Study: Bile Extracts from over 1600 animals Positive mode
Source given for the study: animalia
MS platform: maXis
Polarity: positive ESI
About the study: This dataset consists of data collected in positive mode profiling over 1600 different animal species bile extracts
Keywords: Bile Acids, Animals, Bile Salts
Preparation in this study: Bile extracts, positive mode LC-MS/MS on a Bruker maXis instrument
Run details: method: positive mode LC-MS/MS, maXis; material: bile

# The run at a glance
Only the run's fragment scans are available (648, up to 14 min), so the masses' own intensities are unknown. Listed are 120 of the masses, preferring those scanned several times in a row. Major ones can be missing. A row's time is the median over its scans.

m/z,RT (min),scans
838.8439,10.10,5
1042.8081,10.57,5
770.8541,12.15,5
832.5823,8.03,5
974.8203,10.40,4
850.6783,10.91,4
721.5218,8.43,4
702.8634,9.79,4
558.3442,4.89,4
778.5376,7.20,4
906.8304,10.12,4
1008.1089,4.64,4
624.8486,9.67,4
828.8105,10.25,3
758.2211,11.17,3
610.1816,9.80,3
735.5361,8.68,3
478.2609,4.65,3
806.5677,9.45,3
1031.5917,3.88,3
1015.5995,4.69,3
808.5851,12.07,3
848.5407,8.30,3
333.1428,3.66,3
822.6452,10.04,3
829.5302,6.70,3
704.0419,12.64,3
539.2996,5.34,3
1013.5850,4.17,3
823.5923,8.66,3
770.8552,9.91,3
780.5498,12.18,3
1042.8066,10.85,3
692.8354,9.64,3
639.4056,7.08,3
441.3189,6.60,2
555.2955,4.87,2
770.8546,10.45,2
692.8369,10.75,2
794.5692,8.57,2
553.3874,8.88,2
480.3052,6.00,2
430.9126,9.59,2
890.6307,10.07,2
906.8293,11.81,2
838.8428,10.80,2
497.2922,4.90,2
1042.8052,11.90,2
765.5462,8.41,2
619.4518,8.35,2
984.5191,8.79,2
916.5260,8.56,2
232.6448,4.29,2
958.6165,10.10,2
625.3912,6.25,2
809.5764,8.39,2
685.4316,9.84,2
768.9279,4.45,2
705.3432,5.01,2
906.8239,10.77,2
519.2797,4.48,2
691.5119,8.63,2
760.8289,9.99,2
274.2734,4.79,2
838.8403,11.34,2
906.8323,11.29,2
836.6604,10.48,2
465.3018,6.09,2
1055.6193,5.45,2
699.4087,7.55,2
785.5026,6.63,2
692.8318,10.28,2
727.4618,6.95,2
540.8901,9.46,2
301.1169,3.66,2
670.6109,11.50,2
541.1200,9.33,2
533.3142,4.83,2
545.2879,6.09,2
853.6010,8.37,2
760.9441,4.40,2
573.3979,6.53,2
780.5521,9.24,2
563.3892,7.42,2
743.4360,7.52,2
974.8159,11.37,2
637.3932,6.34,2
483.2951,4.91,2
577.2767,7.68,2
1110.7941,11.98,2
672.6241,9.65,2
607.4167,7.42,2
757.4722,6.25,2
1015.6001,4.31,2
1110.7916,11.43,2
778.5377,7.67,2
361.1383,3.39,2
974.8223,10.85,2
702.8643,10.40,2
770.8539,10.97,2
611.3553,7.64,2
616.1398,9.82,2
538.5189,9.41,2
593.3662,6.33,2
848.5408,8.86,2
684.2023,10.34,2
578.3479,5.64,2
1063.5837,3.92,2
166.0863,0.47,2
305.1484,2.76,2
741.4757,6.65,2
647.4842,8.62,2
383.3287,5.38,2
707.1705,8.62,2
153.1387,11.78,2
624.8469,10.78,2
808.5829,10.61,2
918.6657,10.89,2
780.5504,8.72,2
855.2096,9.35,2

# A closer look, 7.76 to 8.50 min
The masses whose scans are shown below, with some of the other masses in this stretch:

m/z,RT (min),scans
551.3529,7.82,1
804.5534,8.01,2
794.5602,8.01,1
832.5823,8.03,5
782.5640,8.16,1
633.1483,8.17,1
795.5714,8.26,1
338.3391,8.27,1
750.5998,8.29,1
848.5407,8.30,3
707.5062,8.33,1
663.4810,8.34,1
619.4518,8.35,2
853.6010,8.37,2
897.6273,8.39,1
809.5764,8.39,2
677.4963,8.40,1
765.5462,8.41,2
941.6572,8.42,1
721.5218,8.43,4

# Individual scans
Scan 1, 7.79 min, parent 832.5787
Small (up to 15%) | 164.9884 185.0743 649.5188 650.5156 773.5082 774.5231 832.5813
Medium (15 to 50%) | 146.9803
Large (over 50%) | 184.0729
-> Best ion formula, uncertain: C46H84NNaO8P+. Class: Glycerophospholipids.
Peak assignments:
- 146.9803 C2H5NaO4P+
- 773.5082 C43H75NaO8P+ loss of C3H9N
- 832.5813 precursor

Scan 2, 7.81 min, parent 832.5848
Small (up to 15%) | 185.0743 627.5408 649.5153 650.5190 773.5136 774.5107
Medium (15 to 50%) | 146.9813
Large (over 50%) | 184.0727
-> Best ion formula, uncertain: C46H84NNaO8P+. Class: Glycerophospholipids.
Peak assignments:
- 146.9813 C2H5NaO4P+
- 773.5136 C43H75NaO8P+ loss of C3H9N
- 774.5107 C42H74NNaO8P+ loss of C4H10

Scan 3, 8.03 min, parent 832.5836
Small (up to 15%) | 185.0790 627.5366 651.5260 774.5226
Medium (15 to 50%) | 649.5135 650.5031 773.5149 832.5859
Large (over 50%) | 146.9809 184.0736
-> Best ion formula, uncertain: C46H84NNaO8P+. Class: Glycerophospholipids.
Peak assignments:
- 146.9809 C2H5NaO4P+
- 773.5149 C43H75NaO8P+ loss of C3H9N
- 832.5859 precursor

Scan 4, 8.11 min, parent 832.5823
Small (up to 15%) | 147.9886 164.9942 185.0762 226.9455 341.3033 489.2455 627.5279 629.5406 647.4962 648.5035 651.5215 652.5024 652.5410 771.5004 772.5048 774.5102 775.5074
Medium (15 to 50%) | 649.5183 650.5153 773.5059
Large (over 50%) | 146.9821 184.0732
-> Best ion formula, uncertain: C46H84NNaO8P+. Class: Glycerophospholipids.
Peak assignments:
- 146.9821 C2H5NaO4P+
- 341.3033 C21H41O3+
- 648.5035 C37H72NNaO4P+
- 773.5059 C43H75NaO8P+ loss of C3H9N
- 774.5102 C42H74NNaO8P+ loss of C4H10

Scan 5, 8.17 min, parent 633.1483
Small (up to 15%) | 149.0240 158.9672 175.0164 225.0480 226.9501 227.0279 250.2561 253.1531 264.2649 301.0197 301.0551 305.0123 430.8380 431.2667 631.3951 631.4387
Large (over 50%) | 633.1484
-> Reads as siloxane background ion. This scan alone may not settle the call.

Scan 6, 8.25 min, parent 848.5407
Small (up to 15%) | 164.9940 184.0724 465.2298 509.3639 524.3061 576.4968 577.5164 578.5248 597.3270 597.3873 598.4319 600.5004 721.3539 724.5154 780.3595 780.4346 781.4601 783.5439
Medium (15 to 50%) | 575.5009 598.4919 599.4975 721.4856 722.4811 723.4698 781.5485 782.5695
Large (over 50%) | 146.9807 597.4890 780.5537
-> Best ion formula, uncertain: C45H80NNaO10P+. This ion alone may not settle the call.
Peak assignments:
- 146.9807 C2H5NaO4P+

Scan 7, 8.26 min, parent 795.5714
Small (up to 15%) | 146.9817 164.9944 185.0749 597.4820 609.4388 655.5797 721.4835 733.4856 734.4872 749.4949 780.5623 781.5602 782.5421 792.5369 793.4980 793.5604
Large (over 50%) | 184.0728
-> Best ion formula, uncertain: C45H81NO8P+.

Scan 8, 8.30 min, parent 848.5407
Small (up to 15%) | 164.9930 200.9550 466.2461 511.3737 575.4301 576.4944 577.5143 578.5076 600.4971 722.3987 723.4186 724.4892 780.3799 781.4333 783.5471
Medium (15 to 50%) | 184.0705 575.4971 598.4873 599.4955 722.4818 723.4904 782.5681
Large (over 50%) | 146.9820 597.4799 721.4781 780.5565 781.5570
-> Best ion formula, uncertain: C45H80NNaO10P+. This ion alone may not settle the call.
Peak assignments:
- 146.9820 C2H5NaO4P+
- 200.9550 C4H3NaO6P+
- 722.3987 C36H62NNaO10P+
- 783.5471 C44H80O9P+ loss of CNNaO

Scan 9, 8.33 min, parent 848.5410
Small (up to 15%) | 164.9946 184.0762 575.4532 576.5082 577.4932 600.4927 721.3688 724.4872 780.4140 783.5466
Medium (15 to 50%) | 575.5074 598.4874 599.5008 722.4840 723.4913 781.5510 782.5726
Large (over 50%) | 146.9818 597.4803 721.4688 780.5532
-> Best ion formula, uncertain: C45H80NNaO10P+. This ion alone may not settle the call.
Peak assignments:
- 146.9818 C2H5NaO4P+
- 184.0762 C12H10NO+
- 575.5074 C37H67O4+
- 783.5466 C44H80O9P+ loss of CNNaO

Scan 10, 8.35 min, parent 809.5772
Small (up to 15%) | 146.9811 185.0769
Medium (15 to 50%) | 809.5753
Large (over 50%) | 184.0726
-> Best ion formula, uncertain: C45H82N2O8P+. This scan alone may not settle the call.
Peak assignments:
- 184.0726 C5H15NO4P+
- 809.5753 precursor

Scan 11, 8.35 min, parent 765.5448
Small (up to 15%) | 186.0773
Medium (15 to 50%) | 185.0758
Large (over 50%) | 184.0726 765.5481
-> Tentatively the lipid SM 38:6;O3 (C43H77N2O7P, [M+H]+). This scan alone may not settle the call.
Peak assignments:
- 184.0726 C5H15NO4P+
- 765.5481 precursor

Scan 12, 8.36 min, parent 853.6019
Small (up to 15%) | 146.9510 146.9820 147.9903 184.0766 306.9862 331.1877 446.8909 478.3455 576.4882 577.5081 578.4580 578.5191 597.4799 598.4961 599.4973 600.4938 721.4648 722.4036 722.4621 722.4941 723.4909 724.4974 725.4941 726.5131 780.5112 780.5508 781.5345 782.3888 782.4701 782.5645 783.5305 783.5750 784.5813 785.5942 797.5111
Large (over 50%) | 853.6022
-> Best ion formula, uncertain: C47H86N2O9P+. This scan alone may not settle the call.
Peak assignments:
- 184.0766 C12H10NO+
- 478.3455 C28H49NO3P+
- 598.4961 C35H69NO4P+
- 722.4941 C44H69NO5P+
- 723.4909 C41H72O8P+
- 780.5112 C43H75NO9P+ loss of C4H11N
- 780.5508 C44H79NO8P+ loss of C3H7NO
- 781.5345 C44H78O9P+ loss of C3H8N2
- 782.5645 C44H81NO8P+ loss of C3H5NO
- 783.5305 C42H76N2O9P+ loss of C5H10
- 784.5813 C44H83NO8P+ loss of C3H3NO
- 853.6022 precursor

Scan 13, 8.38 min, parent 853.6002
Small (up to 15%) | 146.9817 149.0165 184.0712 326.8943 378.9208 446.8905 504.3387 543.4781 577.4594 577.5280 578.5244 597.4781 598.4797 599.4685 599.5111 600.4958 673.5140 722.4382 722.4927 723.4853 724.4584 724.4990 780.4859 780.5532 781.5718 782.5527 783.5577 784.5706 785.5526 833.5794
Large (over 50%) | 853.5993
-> Best ion formula, uncertain: C47H86N2O9P+. This scan alone may not settle the call.
Peak assignments:
- 600.4958 C38H66NO4+
- 722.4927 C44H69NO5P+
- 724.4584 C39H67NO9P+
- 724.4990 C44H71NO5P+
- 780.5532 C44H79NO8P+ loss of C3H7NO
- 782.5527 C47H77NO6P+
- 853.5993 precursor

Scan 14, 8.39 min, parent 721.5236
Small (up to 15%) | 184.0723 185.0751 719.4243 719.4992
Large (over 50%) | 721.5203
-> Best ion formula, uncertain: C41H74N2O6P+. This scan alone may not settle the call.
Peak assignments:
- 184.0723 C5H15NO4P+
- 721.5203 precursor

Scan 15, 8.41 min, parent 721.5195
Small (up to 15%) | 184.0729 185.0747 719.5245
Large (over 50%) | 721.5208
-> Likely formula C41H73N2O6P ([M+H]+, ion C41H74N2O6P+). This scan alone may not settle the call.
Peak assignments:
- 184.0729 C5H15NO4P+
- 721.5208 precursor

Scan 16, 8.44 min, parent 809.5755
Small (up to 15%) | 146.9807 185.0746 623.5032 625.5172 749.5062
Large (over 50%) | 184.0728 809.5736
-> Best ion formula, uncertain: C45H82N2O8P+. This scan alone may not settle the call.
Peak assignments:
- 184.0728 C5H15NO4P+
- 749.5062 C43H74O8P+ loss of C2H8N2
- 809.5736 precursor

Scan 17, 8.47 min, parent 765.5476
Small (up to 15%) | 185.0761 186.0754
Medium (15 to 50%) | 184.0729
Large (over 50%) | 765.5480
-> Tentatively the lipid SM 38:6;O3 (C43H77N2O7P, [M+H]+). This scan alone may not settle the call.
Peak assignments:
- 184.0729 C5H15NO4P+
- 765.5480 precursor

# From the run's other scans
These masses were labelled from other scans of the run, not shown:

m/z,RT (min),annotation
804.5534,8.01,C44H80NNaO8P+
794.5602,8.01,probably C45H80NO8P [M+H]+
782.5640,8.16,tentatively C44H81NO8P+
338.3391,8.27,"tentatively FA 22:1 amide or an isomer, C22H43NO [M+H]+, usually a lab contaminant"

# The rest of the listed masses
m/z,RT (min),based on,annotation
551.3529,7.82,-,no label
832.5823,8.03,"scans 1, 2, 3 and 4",tentatively C46H84NNaO8P+
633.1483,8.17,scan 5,probably a siloxane background ion
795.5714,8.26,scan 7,perhaps an isotope peak of C45H81NO8P+
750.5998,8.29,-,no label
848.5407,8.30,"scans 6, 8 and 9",tentatively C45H80NNaO10P+
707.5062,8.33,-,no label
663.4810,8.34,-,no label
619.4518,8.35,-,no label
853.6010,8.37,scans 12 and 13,tentatively C47H86N2O9P+
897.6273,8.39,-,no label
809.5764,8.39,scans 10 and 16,tentatively C45H82N2O8P+
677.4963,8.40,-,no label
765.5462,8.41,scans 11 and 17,"tentatively SM 38:6;O3, C43H77N2O7P [M+H]+"
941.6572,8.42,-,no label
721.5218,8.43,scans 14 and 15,probably C41H73N2O6P [M+H]+